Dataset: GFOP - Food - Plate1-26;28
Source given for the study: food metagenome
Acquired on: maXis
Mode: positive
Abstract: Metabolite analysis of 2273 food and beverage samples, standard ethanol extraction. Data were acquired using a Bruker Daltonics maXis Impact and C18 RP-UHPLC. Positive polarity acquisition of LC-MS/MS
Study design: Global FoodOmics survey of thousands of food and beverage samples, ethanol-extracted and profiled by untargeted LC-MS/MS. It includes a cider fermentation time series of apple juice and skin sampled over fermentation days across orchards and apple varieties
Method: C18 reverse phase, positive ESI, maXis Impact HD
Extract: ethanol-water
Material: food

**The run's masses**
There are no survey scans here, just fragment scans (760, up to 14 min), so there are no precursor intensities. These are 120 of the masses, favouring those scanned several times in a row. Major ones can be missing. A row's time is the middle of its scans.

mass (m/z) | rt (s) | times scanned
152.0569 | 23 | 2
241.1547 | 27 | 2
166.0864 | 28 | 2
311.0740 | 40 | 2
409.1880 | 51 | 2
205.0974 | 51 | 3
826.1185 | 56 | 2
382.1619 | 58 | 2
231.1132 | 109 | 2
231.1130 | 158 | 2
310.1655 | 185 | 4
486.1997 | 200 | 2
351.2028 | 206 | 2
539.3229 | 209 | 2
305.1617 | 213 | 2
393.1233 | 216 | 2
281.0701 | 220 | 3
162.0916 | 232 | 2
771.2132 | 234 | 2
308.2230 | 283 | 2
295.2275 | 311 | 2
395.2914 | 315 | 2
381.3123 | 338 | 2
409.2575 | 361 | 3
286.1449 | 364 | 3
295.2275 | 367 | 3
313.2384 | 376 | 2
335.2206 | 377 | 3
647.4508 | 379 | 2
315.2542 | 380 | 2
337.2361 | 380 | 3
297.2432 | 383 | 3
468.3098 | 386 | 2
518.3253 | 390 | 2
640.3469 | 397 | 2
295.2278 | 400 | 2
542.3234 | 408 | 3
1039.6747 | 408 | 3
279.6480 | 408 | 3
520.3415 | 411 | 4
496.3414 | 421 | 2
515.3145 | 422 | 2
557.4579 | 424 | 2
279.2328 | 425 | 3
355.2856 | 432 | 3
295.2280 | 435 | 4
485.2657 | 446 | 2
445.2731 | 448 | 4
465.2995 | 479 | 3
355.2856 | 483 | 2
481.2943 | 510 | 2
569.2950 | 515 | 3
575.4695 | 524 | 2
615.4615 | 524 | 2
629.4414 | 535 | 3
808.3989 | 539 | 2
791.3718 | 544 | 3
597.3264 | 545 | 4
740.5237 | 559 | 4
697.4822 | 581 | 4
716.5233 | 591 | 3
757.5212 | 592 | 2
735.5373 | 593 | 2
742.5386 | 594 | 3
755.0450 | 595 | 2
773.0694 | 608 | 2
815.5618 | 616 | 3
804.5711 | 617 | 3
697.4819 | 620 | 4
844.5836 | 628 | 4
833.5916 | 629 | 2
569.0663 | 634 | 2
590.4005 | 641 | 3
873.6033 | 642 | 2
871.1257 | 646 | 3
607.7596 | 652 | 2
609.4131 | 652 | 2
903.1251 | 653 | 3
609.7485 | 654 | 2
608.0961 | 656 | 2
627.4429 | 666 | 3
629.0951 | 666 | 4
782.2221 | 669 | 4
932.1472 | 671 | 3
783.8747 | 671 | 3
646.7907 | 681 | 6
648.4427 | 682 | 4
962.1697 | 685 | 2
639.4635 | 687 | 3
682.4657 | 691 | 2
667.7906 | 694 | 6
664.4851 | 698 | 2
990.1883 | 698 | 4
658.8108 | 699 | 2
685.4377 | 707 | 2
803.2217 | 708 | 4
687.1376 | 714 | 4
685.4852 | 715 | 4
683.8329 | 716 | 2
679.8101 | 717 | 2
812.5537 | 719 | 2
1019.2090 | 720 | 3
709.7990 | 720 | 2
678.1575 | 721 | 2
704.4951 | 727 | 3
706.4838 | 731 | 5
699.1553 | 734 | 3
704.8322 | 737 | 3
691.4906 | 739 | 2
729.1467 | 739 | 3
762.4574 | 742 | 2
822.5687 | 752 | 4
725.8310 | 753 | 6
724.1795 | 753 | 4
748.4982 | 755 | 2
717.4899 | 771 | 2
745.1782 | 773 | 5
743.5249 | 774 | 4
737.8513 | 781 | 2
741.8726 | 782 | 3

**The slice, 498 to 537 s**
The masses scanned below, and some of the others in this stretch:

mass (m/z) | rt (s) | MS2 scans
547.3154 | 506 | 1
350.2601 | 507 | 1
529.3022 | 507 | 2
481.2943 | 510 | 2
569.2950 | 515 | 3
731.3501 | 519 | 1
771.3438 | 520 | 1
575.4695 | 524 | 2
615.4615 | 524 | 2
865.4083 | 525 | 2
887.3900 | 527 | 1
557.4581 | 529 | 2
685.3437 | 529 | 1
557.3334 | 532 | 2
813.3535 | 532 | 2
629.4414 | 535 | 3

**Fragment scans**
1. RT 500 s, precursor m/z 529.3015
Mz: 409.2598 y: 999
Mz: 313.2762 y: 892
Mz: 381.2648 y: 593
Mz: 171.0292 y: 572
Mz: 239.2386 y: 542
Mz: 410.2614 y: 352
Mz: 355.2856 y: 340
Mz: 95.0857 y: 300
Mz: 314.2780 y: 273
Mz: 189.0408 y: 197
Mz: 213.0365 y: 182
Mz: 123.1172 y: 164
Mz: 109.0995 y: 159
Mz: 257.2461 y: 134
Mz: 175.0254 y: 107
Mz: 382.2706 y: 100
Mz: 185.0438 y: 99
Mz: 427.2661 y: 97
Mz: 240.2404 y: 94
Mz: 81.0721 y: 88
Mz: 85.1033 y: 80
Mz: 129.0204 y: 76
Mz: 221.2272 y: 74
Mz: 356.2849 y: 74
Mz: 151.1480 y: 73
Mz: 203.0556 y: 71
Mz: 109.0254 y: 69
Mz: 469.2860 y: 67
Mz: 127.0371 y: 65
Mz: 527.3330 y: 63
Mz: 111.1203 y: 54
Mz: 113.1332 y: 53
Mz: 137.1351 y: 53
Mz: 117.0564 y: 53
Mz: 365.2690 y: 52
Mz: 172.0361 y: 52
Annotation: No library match. No formula scored well. Fragments with one fitting formula: 151.1480 C11H19+, 123.1172 C9H15+, 113.1332 C8H17+, 95.0857 C7H11+.

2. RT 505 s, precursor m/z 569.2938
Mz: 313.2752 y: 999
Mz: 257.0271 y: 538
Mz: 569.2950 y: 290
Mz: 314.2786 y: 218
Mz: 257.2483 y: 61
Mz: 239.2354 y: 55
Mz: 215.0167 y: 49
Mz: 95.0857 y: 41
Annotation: Best ion formula, uncertain: C27H46NaO11+. Estimated probability 0.54.
Annotated peaks:
- 569.2950 C27H46NaO11+ precursor
- 313.2752 C19H37O3+
- 257.2483 C16H33O2+
- 257.0271 C8H10NaO8+
- 215.0167 C6H8NaO7+
- 95.0857 C7H11+
Ranked candidates for C27H46O11 [M+Na]+:
- CCCCCCCCCCCCCCCC(=O)OCC(O)COC(=O)C(OC(C)=O)C(OC(C)=O)C(=O)O: 0.33
- CCCCCCCCCCCCCCCC(=O)OCC(CO)OC(=O)C(OC(C)=O)C(OC(C)=O)C(=O)O: 0.07
- not listed: 0.60

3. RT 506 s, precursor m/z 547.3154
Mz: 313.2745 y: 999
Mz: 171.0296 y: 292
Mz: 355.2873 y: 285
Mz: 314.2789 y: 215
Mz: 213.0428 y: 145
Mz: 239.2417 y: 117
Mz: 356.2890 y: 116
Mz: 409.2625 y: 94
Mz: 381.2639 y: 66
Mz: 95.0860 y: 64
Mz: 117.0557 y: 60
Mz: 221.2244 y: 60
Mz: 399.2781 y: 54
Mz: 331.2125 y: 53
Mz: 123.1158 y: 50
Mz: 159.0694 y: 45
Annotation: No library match. No formula scored well. Fragments with one fitting formula: 171.0296 C7H7O5+, 95.0860 C7H11+.

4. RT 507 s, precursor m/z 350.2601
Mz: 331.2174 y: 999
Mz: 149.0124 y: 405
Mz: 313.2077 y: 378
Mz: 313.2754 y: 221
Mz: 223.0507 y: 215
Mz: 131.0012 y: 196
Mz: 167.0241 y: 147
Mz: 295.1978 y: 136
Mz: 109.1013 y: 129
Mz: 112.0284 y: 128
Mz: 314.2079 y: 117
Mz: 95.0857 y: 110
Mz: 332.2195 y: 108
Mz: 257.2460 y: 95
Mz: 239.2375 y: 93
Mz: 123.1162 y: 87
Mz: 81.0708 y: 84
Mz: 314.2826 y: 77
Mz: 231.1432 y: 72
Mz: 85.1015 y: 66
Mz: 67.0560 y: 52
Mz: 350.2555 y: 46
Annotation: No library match. No formula scored well. Fragments with one fitting formula: 109.1013 C8H13+, 95.0857 C7H11+, 85.1015 C6H13+, 81.0708 C6H9+.

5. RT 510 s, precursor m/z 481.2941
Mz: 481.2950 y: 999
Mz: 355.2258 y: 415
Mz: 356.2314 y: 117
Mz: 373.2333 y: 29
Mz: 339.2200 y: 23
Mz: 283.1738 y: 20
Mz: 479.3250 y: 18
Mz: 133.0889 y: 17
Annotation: Likely formula C28H42O5 ([M+Na]+, ion C28H42NaO5+). Estimated probability 0.78. Class: Prenol lipids. This scan alone may not settle the call.
Annotated peaks:
- 481.2950 C28H42NaO5+ precursor
- 355.2258 C21H32NaO3+ loss of C7H10O2
Ranked candidates for C28H42O5 [M+Na]+:
- Chaxine B, CC(C)C(C)C=CC(C)C1CCC2C(=CC(=O)OC3(C)CCC(O)CC3=O)C(=O)CCC21C: 0.29
- CC(C)C(C)C=CC(C)C1CCC2C(=CC(=O)OC3CCC(C)(O)C(=O)C3)C(=O)CCC21C: 0.04
- not listed: 0.67

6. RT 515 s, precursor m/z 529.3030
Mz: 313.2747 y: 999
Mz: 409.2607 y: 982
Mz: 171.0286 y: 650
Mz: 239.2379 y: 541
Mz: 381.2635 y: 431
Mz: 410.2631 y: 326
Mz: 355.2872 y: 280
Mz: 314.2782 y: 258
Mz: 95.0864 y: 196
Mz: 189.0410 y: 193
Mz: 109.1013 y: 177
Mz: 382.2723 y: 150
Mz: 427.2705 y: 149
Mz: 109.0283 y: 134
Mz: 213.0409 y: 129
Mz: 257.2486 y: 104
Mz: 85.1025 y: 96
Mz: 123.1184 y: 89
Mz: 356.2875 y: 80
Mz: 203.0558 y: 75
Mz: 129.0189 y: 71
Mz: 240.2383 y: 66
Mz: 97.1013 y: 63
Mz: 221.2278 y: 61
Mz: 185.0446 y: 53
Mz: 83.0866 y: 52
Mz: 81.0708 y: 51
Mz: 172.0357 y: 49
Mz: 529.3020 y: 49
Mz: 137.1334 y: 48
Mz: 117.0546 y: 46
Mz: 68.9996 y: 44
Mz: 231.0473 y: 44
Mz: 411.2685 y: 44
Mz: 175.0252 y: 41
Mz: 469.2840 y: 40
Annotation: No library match. No formula scored well. Fragments with one fitting formula: 129.0189 C5H5O4+, 109.1013 C8H13+, 97.1013 C7H13+, 95.0864 C7H11+, 81.0708 C6H9+.

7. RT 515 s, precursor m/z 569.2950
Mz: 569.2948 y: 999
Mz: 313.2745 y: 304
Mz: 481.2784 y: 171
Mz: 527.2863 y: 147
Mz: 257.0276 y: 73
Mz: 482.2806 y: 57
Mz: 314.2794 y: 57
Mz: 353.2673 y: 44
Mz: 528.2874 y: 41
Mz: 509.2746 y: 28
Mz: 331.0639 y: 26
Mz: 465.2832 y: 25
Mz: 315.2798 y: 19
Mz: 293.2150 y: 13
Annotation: Likely formula C27H46O11 ([M+Na]+, ion C27H46NaO11+). Estimated probability 0.97.
Annotated peaks:
- 569.2948 C27H46NaO11+ precursor
- 509.2746 C25H42NaO9+ loss of C2H4O2
- 481.2784 C24H42NaO8+ loss of C3H4O3
- 465.2832 C24H42NaO7+ loss of C3H4O4
- 353.2673 C19H38NaO4+
- 331.0639 C11H16NaO10+
- 313.2745 C19H37O3+
- 257.0276 C8H10NaO8+
Ranked candidates for C27H46O11 [M+Na]+:
- CCCCCCCCCCCCCCCC(=O)OCC(O)COC(=O)C(OC(C)=O)C(OC(C)=O)C(=O)O: 0.46
- CCCCCCCCCCCCCCCC(=O)OCC(CO)OC(=O)C(OC(C)=O)C(OC(C)=O)C(=O)O: 0.11
- not listed: 0.43

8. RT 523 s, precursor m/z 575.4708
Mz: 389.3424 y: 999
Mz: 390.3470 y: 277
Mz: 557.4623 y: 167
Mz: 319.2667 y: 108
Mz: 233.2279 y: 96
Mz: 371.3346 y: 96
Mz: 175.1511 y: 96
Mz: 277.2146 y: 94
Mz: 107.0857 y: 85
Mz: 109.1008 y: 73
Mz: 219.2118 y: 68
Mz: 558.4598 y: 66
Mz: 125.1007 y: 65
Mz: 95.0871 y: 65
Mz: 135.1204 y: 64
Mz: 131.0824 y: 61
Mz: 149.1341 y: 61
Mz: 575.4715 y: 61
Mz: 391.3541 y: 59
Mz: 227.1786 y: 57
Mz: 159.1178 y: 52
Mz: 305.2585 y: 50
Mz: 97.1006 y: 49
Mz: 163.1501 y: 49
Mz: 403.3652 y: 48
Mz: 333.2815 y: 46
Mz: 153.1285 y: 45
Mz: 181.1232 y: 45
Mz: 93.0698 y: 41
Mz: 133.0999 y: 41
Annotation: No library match. No formula scored well. Fragments with one fitting formula: 159.1178 C12H15+, 131.0824 C5H11N2O2+, 109.1008 C8H13+, 107.0857 C8H11+.

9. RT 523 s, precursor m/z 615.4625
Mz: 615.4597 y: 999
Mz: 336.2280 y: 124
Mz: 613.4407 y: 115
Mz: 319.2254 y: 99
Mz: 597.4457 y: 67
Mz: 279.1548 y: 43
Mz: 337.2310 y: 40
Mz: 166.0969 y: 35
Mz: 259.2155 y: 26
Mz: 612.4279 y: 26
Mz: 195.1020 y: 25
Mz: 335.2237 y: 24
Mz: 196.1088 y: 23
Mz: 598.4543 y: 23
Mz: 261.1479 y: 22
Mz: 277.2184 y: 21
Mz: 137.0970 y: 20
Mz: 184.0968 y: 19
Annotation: Best ion formula, uncertain: C36H64NaO6+. Another ion of the same compound would help confirm this.

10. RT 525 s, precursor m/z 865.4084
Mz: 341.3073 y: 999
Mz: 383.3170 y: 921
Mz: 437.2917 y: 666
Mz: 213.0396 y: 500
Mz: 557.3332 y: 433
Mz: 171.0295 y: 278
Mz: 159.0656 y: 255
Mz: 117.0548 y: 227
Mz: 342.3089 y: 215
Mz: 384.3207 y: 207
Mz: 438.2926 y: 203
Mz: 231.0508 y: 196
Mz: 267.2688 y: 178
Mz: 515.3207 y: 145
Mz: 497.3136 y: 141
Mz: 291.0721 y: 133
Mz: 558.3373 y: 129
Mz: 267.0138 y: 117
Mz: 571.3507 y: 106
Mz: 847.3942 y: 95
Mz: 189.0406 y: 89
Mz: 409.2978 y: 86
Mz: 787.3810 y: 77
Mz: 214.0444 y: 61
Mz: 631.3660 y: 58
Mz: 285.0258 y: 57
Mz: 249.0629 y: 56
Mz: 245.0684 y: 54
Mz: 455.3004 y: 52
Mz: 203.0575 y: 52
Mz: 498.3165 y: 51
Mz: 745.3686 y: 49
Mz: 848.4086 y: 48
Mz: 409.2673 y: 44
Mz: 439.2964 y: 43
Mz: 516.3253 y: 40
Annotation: Best ion formula, uncertain: C40H65O20+. Estimated probability 0.53.
Annotated peaks:
- 745.3686 C36H57O16+ loss of C4H8O4
- 571.3507 C30H51O10+
- 557.3332 C29H49O10+
- 515.3207 C27H47O9+
- 497.3136 C27H45O8+
- 455.3004 C25H43O7+
- 437.2917 C25H41O6+
- 409.2978 C24H41O5+
- 383.3170 C23H43O4+
- 341.3073 C21H41O3+
- 291.0721 C11H15O9+
- 285.0258 C11H9O9+
- 267.2688 C18H35O+
- 267.0138 C11H7O8+
- 231.0508 C9H11O7+
- 213.0396 C9H9O6+
- 189.0406 C7H9O6+
- 171.0295 C7H7O5+
- 159.0656 C7H11O4+
- 117.0548 C5H9O3+

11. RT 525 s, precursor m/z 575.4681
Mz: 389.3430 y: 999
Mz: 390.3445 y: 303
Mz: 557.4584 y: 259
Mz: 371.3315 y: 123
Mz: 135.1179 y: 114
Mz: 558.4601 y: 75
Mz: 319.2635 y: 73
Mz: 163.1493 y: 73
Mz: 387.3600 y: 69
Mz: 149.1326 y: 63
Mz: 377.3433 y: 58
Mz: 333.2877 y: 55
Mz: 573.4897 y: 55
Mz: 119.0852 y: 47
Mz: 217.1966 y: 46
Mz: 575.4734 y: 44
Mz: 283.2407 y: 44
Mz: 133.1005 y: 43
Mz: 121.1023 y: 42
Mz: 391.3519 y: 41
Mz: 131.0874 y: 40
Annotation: Best ion formula, uncertain: C36H63O5+. Estimated probability 0.54.
Annotated peaks:
- 575.4734 C36H63O5+ precursor
- 557.4584 C36H61O4+ loss of H2O
- 389.3430 C26H45O2+ loss of C10H18O3
- 377.3433 C25H45O2+ loss of C11H18O3
- 371.3315 C26H43O+
- 319.2635 C21H35O2+
- 217.1966 C16H25+
- 163.1493 C12H19+
- 149.1326 C11H17+
- 135.1179 C10H15+
- 121.1023 C9H13+
- 119.0852 C9H11+

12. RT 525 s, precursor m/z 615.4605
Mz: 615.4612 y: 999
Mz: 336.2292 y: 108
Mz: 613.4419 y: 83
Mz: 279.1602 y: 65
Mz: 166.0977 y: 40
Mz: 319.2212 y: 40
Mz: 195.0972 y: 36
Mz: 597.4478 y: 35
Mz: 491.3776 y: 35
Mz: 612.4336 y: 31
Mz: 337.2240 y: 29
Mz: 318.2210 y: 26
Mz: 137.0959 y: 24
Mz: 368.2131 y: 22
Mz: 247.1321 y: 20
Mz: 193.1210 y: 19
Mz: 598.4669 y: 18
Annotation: Best ion formula, uncertain: C36H64NaO6+. Another ion of the same compound would help confirm this.

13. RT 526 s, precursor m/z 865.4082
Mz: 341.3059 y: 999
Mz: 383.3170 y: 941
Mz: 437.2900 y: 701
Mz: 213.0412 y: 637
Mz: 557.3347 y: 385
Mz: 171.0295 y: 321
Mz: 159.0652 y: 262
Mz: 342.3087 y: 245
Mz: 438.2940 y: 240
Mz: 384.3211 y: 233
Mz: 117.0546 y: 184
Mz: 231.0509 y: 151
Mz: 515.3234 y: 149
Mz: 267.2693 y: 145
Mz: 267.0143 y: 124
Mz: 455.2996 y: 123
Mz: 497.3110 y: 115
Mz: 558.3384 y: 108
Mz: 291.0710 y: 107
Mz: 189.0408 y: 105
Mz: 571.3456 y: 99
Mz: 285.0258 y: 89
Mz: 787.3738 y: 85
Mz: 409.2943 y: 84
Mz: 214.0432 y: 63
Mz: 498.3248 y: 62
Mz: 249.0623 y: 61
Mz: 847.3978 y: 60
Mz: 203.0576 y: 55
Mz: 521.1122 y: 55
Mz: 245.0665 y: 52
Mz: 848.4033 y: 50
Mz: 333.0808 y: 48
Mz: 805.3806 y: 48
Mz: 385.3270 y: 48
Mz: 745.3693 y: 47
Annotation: Best ion formula, uncertain: C40H65O20+. Estimated probability 0.53.
Annotated peaks:
- 847.3978 C40H63O19+ loss of H2O
- 787.3738 C38H59O17+ loss of C2H6O3
- 745.3693 C36H57O16+ loss of C4H8O4
- 557.3347 C29H49O10+
- 515.3234 C27H47O9+
- 497.3110 C27H45O8+
- 437.2900 C25H41O6+
- 409.2943 C24H41O5+
- 383.3170 C23H43O4+
- 341.3059 C21H41O3+
- 291.0710 C11H15O9+
- 285.0258 C11H9O9+
- 267.2693 C18H35O+
- 267.0143 C11H7O8+
- 245.0665 C10H13O7+
- 231.0509 C9H11O7+
- 189.0408 C7H9O6+
- 171.0295 C7H7O5+
- 159.0652 C7H11O4+
- 117.0546 C5H9O3+

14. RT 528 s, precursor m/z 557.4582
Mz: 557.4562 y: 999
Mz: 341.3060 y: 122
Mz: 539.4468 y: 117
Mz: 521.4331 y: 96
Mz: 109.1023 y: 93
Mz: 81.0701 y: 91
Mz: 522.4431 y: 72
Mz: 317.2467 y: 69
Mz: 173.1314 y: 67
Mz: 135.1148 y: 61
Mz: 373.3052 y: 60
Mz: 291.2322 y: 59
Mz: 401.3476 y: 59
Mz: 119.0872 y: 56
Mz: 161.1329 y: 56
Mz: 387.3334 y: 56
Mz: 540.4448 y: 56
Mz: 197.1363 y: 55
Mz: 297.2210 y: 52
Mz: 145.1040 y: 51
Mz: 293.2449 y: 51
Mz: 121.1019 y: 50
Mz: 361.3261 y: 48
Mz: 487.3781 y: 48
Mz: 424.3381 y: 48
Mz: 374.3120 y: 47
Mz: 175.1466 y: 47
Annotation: Composition C36H61O4+; not identified further.

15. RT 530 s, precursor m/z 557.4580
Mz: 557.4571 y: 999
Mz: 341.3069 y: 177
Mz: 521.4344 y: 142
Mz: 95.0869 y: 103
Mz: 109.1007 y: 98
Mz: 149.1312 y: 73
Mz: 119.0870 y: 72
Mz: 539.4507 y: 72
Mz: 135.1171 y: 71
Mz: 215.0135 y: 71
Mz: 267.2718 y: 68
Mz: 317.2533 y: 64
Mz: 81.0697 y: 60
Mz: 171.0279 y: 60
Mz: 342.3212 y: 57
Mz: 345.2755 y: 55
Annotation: Composition C36H61O4+; not identified further.

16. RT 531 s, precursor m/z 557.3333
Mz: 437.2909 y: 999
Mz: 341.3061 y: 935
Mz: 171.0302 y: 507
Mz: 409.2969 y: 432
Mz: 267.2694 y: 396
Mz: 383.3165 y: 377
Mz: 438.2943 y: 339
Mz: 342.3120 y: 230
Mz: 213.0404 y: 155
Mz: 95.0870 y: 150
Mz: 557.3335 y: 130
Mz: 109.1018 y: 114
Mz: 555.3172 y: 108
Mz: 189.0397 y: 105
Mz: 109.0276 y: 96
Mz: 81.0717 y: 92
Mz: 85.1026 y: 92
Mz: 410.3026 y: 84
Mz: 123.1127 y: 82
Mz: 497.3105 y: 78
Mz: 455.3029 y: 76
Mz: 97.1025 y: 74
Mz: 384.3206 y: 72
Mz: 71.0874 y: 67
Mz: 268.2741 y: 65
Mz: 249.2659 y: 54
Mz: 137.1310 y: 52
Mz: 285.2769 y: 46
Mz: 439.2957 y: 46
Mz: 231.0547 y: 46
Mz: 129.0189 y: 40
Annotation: Likely formula C29H48O10 ([M+H]+, ion C29H49O10+). Estimated probability 0.85.
Annotated peaks:
- 557.3335 C29H49O10+ precursor
- 497.3105 C27H45O8+ loss of C2H4O2
- 455.3029 C25H43O7+ loss of C4H6O3
- 437.2909 C25H41O6+ loss of C4H8O4
- 409.2969 C24H41O5+ loss of C5H8O5
- 383.3165 C23H43O4+ loss of C6H6O6
- 341.3061 C21H41O3+
- 267.2694 C18H35O+
- 213.0404 C9H9O6+
- 189.0397 C7H9O6+
- 171.0302 C7H7O5+
- 129.0189 C5H5O4+
- 109.1018 C8H13+
Ranked candidates for C29H50O11 [M+H-H2O]+:
- CCCCCCCCCCCCCCCCCC(=O)OCC(O)COC(=O)C(OC(C)=O)C(OC(C)=O)C(=O)O: 0.08
- CCCCCCCCCCCCCCCCCC(=O)OCC(CO)OC(=O)C(OC(C)=O)C(OC(C)=O)C(=O)O: 0.04
- not listed: 0.88

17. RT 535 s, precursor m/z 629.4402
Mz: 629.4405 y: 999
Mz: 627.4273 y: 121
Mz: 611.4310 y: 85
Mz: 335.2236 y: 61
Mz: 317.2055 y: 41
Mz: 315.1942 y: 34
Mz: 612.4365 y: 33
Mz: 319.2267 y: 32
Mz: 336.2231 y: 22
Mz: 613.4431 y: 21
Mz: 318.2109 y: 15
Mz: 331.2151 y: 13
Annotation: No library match. No formula scored well. Neutral losses: H2O to 611.4310.

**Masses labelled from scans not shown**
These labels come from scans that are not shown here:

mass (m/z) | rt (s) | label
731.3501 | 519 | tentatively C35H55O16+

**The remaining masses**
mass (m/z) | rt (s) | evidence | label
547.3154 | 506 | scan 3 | not assigned
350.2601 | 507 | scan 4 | not assigned
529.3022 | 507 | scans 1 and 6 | not assigned
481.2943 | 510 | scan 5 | probably C28H42O5 [M+Na]+
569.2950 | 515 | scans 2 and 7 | probably C27H46O11 [M+Na]+
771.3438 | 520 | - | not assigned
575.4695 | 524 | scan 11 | tentatively C36H63O5+
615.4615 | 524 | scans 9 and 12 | tentatively C36H64NaO6+
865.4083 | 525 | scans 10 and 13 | tentatively C40H65O20+
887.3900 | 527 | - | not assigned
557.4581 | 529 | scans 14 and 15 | probably C36H61O4+
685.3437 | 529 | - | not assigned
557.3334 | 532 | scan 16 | probably C29H48O10 [M+H]+
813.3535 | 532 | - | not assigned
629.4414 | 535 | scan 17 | not assigned